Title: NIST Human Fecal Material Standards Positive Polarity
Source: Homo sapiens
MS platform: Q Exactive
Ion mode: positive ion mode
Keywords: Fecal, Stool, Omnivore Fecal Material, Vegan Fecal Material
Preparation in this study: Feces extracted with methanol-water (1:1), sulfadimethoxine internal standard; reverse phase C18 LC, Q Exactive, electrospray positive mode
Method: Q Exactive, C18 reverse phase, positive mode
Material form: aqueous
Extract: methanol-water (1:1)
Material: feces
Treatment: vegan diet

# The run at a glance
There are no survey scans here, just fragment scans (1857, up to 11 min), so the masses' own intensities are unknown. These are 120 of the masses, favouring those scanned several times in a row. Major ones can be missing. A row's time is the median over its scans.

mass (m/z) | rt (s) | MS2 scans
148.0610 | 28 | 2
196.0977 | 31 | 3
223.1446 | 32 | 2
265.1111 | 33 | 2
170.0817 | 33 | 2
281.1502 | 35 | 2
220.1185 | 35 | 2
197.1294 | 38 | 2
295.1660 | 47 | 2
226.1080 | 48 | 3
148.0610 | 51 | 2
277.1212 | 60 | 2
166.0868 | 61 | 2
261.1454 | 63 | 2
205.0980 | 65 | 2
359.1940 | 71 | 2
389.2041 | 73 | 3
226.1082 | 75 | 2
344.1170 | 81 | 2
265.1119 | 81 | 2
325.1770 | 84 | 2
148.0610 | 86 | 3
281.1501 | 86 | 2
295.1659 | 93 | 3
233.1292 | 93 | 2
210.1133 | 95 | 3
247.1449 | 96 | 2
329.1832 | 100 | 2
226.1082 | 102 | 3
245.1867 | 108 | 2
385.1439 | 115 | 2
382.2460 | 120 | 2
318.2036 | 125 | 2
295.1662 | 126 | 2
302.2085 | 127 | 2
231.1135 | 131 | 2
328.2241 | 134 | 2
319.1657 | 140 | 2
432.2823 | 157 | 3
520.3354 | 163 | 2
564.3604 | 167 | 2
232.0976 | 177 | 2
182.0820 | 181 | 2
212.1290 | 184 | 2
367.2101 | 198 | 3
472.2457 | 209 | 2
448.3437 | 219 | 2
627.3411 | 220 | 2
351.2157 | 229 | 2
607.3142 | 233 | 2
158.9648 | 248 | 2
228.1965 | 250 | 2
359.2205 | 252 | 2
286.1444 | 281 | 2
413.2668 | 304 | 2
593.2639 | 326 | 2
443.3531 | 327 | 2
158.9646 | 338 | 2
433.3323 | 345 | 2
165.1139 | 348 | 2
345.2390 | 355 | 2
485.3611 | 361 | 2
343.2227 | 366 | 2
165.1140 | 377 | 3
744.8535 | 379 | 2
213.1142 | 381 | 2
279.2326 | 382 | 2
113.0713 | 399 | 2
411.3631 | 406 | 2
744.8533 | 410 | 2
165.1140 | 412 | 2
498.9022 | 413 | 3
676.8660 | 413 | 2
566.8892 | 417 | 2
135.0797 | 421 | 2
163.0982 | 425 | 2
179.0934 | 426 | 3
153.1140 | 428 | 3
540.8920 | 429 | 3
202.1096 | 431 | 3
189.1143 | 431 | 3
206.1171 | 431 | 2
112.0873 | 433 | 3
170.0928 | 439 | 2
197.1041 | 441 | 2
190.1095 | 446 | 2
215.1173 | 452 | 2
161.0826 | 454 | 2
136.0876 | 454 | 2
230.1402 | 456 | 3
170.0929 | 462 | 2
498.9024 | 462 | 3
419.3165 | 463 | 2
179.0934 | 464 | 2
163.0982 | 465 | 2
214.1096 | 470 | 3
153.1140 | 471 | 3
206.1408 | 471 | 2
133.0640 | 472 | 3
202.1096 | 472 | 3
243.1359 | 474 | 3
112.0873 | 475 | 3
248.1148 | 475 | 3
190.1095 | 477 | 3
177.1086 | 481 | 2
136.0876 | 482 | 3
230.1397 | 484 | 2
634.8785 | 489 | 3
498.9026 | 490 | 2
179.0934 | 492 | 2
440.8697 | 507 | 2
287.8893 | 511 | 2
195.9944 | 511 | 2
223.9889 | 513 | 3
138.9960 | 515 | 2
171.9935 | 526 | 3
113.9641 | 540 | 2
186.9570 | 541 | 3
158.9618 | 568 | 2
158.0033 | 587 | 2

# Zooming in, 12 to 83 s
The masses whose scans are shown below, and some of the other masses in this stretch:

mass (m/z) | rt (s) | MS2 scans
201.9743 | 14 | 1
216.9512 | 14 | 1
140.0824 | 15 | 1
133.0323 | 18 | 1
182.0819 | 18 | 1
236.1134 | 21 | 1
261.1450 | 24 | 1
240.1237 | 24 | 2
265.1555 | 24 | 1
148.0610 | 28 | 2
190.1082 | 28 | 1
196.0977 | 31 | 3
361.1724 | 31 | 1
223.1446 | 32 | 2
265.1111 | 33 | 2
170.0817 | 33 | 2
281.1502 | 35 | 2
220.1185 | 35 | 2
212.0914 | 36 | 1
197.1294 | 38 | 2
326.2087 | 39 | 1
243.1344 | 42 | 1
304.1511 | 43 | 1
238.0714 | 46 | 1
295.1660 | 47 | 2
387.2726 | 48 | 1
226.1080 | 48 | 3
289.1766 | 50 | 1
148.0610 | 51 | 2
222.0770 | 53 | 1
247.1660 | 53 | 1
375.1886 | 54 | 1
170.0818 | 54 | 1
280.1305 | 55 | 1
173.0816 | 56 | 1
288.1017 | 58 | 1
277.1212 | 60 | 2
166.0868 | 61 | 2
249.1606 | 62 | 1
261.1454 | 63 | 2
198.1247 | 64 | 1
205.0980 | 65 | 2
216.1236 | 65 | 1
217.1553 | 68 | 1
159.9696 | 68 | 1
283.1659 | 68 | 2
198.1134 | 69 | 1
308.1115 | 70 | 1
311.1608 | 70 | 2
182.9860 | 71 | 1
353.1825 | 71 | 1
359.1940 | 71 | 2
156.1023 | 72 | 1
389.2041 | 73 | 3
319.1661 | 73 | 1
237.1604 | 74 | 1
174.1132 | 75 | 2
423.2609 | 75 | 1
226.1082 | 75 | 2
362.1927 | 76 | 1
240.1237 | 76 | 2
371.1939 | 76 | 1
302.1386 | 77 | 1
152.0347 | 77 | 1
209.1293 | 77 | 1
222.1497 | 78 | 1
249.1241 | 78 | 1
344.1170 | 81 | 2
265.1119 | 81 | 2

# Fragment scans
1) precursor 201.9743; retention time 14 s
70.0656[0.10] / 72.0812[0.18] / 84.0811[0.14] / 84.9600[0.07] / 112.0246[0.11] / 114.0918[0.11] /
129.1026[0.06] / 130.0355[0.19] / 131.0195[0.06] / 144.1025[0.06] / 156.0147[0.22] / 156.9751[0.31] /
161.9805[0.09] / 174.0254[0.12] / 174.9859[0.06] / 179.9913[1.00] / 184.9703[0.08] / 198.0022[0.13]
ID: Unassigned.

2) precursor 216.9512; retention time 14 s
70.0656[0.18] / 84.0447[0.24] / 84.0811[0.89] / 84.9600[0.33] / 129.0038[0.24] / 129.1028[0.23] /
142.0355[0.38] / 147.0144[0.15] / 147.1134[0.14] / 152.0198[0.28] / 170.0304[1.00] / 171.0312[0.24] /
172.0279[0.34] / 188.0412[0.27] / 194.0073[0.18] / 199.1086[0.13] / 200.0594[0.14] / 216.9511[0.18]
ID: Unknown.

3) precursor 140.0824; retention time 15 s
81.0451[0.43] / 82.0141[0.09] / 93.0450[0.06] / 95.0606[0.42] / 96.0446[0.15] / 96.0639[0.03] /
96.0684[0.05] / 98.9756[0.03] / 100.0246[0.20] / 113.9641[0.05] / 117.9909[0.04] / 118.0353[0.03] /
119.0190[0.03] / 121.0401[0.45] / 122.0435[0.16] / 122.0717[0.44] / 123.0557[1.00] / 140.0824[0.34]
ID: C6H10N3O+; most likely C6H9N3O as [M+H]+. No structure assigned. (p = 0.75).
Peak formulas, by exact mass:
m/z 140.0824 C6H10N3O+ precursor
m/z 123.0557 C6H7N2O+
m/z 122.0717 C6H8N3+
m/z 96.0446 C5H6NO+
m/z 95.0606 C5H7N2+
m/z 93.0450 C5H5N2+
m/z 81.0451 C4H5N2+
Possible structures for C6H9N3O [M+H]+ (probability):
histidinal, NC(C=O)Cc1c[nH]cn1 (39%)
something else (61%)

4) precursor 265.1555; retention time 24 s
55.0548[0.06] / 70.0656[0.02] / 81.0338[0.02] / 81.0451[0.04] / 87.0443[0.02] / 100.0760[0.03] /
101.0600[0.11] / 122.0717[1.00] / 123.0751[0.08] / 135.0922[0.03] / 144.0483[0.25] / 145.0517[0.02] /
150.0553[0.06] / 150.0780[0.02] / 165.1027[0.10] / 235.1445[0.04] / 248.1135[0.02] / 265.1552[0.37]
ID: Tentative composition C14H21N2O3+. The call may need more than this one scan.

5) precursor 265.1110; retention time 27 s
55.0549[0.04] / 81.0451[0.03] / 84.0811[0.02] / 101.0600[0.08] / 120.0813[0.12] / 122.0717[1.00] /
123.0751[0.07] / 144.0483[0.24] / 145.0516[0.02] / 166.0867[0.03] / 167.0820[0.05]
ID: By mass alone: 122.0717 C6H8N3+, 120.0813 C8H10N+, 101.0600 C5H9O2+.

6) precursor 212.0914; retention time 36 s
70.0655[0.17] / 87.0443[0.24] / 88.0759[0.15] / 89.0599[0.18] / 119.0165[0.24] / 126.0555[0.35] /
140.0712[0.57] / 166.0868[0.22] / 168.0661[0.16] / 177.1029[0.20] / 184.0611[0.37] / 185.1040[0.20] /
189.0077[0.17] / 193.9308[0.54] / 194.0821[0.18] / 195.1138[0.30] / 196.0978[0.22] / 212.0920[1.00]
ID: Tentative composition C10H14NO4+. This scan alone may not settle the call. (p = 0.72).
Peak formulas, by exact mass:
m/z 212.0920 C10H14NO4+ precursor
m/z 194.0821 C10H12NO3+
m/z 184.0611 C8H10NO4+
m/z 168.0661 C8H10NO3+
m/z 166.0868 C9H12NO2+
m/z 140.0712 C7H10NO2+
m/z 126.0555 C6H8NO2+
m/z 89.0599 C4H9O2+
m/z 88.0759 C4H10NO+
m/z 87.0443 C4H7O2+
m/z 70.0655 C4H8N+

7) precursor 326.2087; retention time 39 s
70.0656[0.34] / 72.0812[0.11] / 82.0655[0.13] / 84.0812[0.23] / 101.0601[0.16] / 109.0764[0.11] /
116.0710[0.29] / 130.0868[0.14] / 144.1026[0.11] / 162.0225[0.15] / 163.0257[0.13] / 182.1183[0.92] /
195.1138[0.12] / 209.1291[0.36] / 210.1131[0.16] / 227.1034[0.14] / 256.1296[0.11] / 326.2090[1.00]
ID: By mass alone: 144.1026 C7H14NO2+, 130.0868 C6H12NO2+, 116.0710 C5H10NO2+, 109.0764 C6H9N2+, 101.0601 C5H9O2+, 84.0812 C5H10N+, 82.0655 C5H8N+, 72.0812 C4H10N+, 70.0656 C4H8N+. Ranked ion formulas (unconfirmed): C16H28N3O4+ 0.27.

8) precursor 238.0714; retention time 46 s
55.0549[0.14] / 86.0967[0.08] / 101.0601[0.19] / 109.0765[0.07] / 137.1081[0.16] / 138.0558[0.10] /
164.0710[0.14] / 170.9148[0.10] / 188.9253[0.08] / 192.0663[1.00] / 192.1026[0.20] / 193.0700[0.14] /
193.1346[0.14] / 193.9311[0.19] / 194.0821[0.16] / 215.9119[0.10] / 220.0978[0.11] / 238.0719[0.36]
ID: C11H12NO5+; most likely C11H11NO5 as [M+H]+. No structure assigned. (p = 0.88).
Peak formulas, by exact mass:
m/z 238.0719 C11H12NO5+ precursor
m/z 194.0821 C10H12NO3+
m/z 192.0663 C10H10NO3+
m/z 164.0710 C9H10NO2+
m/z 138.0558 C7H8NO2+
m/z 101.0601 C5H9O2+
m/z 55.0549 C4H7+

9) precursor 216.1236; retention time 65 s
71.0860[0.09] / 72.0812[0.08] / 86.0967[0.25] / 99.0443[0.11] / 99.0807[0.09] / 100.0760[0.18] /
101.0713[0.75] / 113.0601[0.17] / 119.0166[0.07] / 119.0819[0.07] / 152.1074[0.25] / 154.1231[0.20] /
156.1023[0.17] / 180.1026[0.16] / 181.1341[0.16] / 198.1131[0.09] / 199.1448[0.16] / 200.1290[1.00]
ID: C10H18NO4+; most likely C10H17NO4 as [M+H]+. No structure assigned.

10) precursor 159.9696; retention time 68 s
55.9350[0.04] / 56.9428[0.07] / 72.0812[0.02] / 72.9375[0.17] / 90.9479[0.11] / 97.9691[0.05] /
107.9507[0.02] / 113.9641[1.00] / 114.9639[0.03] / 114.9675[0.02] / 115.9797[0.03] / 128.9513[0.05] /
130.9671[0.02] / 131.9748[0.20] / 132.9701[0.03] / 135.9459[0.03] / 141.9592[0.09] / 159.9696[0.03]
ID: Likely inorganic or metal-containing ion. (p = 0.80)

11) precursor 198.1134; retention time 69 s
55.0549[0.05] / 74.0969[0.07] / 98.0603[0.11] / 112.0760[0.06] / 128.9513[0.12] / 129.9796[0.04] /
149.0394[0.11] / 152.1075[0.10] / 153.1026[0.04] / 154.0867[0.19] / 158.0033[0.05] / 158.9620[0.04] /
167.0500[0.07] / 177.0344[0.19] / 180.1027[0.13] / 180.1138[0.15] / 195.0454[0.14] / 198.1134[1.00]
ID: Tentative composition C10H16NO3+. This ion alone may not settle the call.

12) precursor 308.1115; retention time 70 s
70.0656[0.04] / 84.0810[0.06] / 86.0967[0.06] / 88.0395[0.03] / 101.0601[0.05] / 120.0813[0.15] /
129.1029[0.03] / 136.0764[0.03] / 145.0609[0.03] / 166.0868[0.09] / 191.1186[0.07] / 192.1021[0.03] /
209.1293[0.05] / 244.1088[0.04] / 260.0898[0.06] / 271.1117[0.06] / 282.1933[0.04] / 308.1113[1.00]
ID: Tentative composition C13H19NNaO6+. This ion alone may not settle the call. (p = 0.79).
Peak formulas, by exact mass:
m/z 308.1113 C13H19NNaO6+ precursor
m/z 260.0898 C12H15NNaO4+
m/z 192.1021 C11H14NO2+
m/z 166.0868 C9H12NO2+
m/z 136.0764 C8H10NO+
m/z 120.0813 C8H10N+
m/z 101.0601 C5H9O2+
m/z 88.0395 C3H6NO2+
m/z 86.0967 C5H12N+
m/z 84.0810 C5H10N+
m/z 70.0656 C4H8N+

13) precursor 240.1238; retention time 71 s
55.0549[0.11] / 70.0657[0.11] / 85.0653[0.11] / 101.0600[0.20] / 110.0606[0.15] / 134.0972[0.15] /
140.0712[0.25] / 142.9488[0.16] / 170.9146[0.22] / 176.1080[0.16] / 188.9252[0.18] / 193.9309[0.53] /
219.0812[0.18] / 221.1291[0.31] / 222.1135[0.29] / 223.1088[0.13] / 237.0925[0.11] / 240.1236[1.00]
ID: The ion is C12H18NO4+. This scan alone may not settle the call. (p = 0.94).
Peak formulas, by exact mass:
m/z 240.1236 C12H18NO4+ precursor
m/z 222.1135 C12H16NO3+
m/z 176.1080 C11H14NO+
m/z 140.0712 C7H10NO2+
m/z 134.0972 C9H12N+
m/z 110.0606 C6H8NO+
m/z 101.0600 C5H9O2+
m/z 85.0653 C5H9O+
m/z 70.0657 C4H8N+
m/z 55.0549 C4H7+

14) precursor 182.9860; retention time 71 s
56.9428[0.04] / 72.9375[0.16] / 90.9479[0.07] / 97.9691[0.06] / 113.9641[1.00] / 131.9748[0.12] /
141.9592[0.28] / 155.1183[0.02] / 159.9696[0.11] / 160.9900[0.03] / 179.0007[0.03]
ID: Likely inorganic or metal-containing ion. (p = 0.80)

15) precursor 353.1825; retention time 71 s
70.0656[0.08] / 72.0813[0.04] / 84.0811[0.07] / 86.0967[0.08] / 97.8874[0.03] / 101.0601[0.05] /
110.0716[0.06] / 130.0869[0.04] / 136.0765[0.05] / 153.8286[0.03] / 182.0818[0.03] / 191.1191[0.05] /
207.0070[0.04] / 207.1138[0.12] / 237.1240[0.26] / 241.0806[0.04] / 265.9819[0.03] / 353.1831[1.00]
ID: By mass alone: 136.0765 C8H10NO+, 130.0869 C6H12NO2+, 110.0716 C5H8N3+, 101.0601 C5H9O2+, 86.0967 C5H12N+, 84.0811 C5H10N+, 72.0813 C4H10N+, 70.0656 C4H8N+. Ranked ion formulas (unconfirmed): C16H25N4O5+ 0.11.

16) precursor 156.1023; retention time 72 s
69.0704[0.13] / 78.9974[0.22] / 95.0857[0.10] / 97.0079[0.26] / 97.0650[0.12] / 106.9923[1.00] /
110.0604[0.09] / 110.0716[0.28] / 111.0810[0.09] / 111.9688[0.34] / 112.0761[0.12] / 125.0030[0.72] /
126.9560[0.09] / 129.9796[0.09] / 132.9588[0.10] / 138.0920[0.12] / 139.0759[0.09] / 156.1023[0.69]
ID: The ion is C8H14NO2+. This ion alone may not settle the call. Much of the strong signal is not assigned to this ion.

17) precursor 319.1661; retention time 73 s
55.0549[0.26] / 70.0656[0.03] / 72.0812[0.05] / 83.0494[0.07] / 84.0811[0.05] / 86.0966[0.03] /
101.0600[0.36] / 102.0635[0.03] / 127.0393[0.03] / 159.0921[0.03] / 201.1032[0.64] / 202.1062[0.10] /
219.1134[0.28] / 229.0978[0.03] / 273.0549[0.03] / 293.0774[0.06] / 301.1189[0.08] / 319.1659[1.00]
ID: Tentative composition C17H23N2O4+. The call may need more than this one scan. (p = 0.64).
Peak formulas, by exact mass:
m/z 319.1659 C17H23N2O4+ precursor
m/z 229.0978 C13H13N2O2+
m/z 219.1134 C12H15N2O2+
m/z 201.1032 C12H13N2O+
m/z 159.0921 C10H11N2+
m/z 127.0393 C6H7O3+
m/z 101.0600 C5H9O2+
m/z 86.0966 C5H12N+
m/z 84.0811 C5H10N+
m/z 83.0494 C5H7O+
m/z 72.0812 C4H10N+
m/z 70.0656 C4H8N+
m/z 55.0549 C4H7+

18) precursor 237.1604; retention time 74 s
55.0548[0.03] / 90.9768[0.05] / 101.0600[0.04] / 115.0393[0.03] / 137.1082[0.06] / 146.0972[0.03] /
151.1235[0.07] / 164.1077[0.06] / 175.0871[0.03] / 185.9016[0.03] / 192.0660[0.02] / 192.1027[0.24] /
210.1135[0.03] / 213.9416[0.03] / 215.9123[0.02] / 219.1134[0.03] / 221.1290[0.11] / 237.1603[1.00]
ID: Tentative composition C13H21N2O2+. (p = 0.74).
Peak formulas, by exact mass:
m/z 237.1603 C13H21N2O2+ precursor
m/z 221.1290 C12H17N2O2+
m/z 192.1027 C11H14NO2+
m/z 175.0871 C10H11N2O+
m/z 164.1077 C10H14NO+
m/z 151.1235 C9H15N2+
m/z 146.0972 C10H12N+
m/z 137.1082 C8H13N2+
m/z 101.0600 C5H9O2+
m/z 55.0548 C4H7+

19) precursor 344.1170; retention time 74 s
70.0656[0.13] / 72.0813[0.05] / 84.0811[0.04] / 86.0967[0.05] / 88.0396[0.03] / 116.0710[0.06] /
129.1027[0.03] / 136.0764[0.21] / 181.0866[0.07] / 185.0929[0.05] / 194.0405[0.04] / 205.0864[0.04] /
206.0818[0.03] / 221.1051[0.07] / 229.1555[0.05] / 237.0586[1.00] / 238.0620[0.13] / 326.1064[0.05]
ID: By mass alone: 136.0764 C8H10NO+, 116.0710 C5H10NO2+, 86.0967 C5H12N+, 70.0656 C4H8N+. Ranked ion formulas (unconfirmed): C17H19N3O3P+ 0.10.

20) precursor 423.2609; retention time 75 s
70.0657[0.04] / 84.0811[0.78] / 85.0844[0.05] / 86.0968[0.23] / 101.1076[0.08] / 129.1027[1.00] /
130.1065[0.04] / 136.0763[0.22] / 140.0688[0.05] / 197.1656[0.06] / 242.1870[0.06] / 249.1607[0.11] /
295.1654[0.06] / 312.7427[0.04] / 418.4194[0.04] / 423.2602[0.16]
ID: Tentatively Lys-Leu-Tyr, CC(C)CC(NC(=O)C(N)CCCCN)C(=O)NC(Cc1ccc(O)cc1)C(=O)O or a related isomer (C21H34N4O5, [M+H]+). (p = 0.53).
Peak formulas, by exact mass:
m/z 423.2602 C21H35N4O5+ precursor
m/z 295.1654 C15H23N2O4+
m/z 249.1607 C14H21N2O2+
m/z 242.1870 C12H24N3O2+
m/z 197.1656 C11H21N2O+
m/z 136.0763 C8H10NO+
m/z 129.1027 C6H13N2O+
m/z 101.1076 C5H13N2+
m/z 86.0968 C5H12N+
m/z 84.0811 C5H10N+
Possible structures for C21H34N4O5 [M+H]+ (probability):
Lys-Leu-Tyr, CC(C)CC(NC(=O)C(N)CCCCN)C(=O)NC(Cc1ccc(O)cc1)C(=O)O (24%)
Lys-Ile-Tyr, CCC(C)C(NC(=O)C(N)CCCCN)C(=O)NC(Cc1ccc(O)cc1)C(=O)O (13%)
Leu-Lys-Tyr, CC(C)CC(N)C(=O)NC(CCCCN)C(=O)NC(Cc1ccc(O)cc1)C(=O)O (11%)
something else (52%)

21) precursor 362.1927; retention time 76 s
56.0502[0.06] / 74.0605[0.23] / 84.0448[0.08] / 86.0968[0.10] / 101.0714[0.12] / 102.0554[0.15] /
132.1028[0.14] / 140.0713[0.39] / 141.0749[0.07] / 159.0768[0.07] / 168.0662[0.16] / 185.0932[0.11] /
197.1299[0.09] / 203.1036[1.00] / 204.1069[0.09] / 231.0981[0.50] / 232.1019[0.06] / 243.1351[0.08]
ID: C15H28N3O7+; most likely C15H27N3O7 as [M+H]+. No structure assigned. (p = 0.96).
Peak formulas, by exact mass:
m/z 243.1351 C11H19N2O4+
m/z 231.0981 C9H15N2O5+
m/z 203.1036 C8H15N2O4+
m/z 197.1299 C10H17N2O2+
m/z 185.0932 C8H13N2O3+
m/z 168.0662 C8H10NO3+
m/z 159.0768 C6H11N2O3+
m/z 140.0713 C7H10NO2+
m/z 132.1028 C6H14NO2+
m/z 102.0554 C4H8NO2+
m/z 101.0714 C4H9N2O+
m/z 86.0968 C5H12N+
m/z 84.0448 C4H6NO+
m/z 74.0605 C3H8NO+
m/z 56.0502 C3H6N+
Possible structures for C15H27N3O7 [M+H]+ (probability):
Thr-Glu-Leu, CC(C)CC(NC(=O)C(CCC(=O)O)NC(=O)C(N)C(C)O)C(=O)O (25%)
Thr-Glu-Ile, CCC(C)C(NC(=O)C(CCC(=O)O)NC(=O)C(N)C(C)O)C(=O)O (9%)
something else (66%)

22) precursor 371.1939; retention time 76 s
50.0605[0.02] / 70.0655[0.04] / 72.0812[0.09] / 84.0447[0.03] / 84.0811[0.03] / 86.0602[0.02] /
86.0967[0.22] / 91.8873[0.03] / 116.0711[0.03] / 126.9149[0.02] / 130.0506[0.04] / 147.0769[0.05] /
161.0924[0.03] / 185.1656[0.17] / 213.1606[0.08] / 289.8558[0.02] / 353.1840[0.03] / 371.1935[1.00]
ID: Tentative composition C16H27N4O6+. This ion alone may not settle the call. (p = 0.75).
Peak formulas, by exact mass:
m/z 371.1935 C16H27N4O6+ precursor
m/z 353.1840 C16H25N4O5+
m/z 213.1606 C11H21N2O2+
m/z 185.1656 C10H21N2O+
m/z 161.0924 C6H13N2O3+
m/z 147.0769 C5H11N2O3+
m/z 130.0506 C5H8NO3+
m/z 116.0711 C5H10NO2+
m/z 86.0967 C5H12N+
m/z 86.0602 C4H8NO+
m/z 84.0811 C5H10N+
m/z 84.0447 C4H6NO+
m/z 72.0812 C4H10N+
m/z 70.0655 C4H8N+

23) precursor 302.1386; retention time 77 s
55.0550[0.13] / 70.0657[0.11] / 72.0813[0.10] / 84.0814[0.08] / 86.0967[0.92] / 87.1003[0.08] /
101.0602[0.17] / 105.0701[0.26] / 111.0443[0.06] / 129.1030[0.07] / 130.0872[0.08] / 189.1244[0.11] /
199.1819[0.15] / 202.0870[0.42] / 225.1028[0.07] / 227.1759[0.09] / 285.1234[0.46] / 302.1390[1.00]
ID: By mass alone: 130.0872 C6H12NO2+, 129.1030 C6H13N2O+, 111.0443 C6H7O2+, 105.0701 C8H9+, 101.0602 C5H9O2+, 86.0967 C5H12N+, 84.0814 C5H10N+, 72.0813 C4H10N+, 70.0657 C4H8N+, 55.0550 C4H7+.

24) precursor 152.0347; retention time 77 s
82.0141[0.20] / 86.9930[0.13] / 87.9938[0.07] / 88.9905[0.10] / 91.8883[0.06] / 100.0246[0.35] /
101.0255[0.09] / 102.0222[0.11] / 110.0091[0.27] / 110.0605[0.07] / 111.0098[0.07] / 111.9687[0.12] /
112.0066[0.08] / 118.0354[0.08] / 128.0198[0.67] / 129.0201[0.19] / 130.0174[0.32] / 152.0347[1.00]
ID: Unassigned.

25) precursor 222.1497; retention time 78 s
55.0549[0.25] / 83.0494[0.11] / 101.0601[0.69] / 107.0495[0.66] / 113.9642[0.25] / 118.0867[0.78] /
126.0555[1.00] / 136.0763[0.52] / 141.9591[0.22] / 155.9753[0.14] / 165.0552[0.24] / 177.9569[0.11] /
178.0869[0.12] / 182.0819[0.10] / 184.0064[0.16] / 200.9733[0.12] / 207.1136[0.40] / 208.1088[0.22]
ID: Tentative composition C13H20NO2+. (p = 0.69).
Peak formulas, by exact mass:
m/z 178.0869 C10H12NO2+
m/z 136.0763 C8H10NO+
m/z 126.0555 C6H8NO2+
m/z 118.0867 C5H12NO2+
m/z 107.0495 C7H7O+
m/z 101.0601 C5H9O2+
m/z 83.0494 C5H7O+
m/z 55.0549 C4H7+

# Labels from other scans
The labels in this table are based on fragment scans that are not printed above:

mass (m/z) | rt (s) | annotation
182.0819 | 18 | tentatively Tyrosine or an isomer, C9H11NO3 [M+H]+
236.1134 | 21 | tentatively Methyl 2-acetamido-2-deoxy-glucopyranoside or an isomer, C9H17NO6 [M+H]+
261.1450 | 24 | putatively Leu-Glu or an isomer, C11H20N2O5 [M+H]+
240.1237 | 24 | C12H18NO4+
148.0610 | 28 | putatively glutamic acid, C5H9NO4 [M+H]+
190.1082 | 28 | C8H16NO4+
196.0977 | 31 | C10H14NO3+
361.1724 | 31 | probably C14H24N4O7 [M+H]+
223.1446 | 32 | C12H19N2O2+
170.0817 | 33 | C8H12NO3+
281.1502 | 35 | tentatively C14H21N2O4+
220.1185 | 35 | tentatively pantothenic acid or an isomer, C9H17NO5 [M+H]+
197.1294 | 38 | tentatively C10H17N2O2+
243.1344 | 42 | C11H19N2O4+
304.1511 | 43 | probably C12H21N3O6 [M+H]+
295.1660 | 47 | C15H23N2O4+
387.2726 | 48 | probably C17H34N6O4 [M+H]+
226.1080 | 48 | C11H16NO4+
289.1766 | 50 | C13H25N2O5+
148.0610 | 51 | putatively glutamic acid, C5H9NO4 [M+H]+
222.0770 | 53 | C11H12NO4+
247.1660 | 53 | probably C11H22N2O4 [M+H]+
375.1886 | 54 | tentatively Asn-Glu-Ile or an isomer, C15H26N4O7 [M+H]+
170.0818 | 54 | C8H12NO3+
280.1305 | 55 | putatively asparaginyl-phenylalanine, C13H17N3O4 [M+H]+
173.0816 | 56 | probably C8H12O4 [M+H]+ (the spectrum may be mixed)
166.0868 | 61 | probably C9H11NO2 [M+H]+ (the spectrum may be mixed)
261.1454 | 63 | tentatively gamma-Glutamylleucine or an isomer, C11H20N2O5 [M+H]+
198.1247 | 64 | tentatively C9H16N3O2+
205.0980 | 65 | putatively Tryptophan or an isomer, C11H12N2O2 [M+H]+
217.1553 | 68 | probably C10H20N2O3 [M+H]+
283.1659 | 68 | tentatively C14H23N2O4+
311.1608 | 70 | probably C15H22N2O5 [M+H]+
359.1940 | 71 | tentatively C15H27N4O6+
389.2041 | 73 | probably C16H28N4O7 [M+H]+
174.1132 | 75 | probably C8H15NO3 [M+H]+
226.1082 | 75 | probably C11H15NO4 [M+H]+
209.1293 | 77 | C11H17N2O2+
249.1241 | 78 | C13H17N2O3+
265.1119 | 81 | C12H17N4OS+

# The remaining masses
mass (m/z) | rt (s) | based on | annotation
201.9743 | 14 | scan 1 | no label
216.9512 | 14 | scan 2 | no label
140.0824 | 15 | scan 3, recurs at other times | probably C6H9N3O [M+H]+ (perhaps background, or a peak's tail)
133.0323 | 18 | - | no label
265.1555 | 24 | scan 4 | tentatively C14H21N2O3+
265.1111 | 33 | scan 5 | no label
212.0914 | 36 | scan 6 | tentatively C10H14NO4+
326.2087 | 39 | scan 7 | no label
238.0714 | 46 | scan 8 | probably C11H11NO5 [M+H]+
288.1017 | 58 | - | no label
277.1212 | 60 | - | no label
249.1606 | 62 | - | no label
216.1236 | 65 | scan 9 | probably C10H17NO4 [M+H]+
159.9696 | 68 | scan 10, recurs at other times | probably an inorganic or metal-containing ion (perhaps background, or a peak's tail)
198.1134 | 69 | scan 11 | tentatively C10H16NO3+
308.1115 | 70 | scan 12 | tentatively C13H19NNaO6+
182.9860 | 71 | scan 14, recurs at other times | probably an inorganic or metal-containing ion (perhaps background, or a peak's tail)
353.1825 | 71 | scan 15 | no label
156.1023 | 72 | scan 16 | probably C8H14NO2+ (the spectrum may be mixed)
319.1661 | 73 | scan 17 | tentatively C17H23N2O4+
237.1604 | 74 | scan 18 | tentatively C13H21N2O2+
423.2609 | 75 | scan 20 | tentatively Lys-Leu-Tyr or an isomer, C21H34N4O5 [M+H]+
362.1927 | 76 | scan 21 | probably C15H27N3O7 [M+H]+
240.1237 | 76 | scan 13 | probably C12H18NO4+
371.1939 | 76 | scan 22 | tentatively C16H27N4O6+
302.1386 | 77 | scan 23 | no label
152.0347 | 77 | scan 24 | no label
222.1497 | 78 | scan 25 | tentatively C13H20NO2+
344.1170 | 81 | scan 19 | no label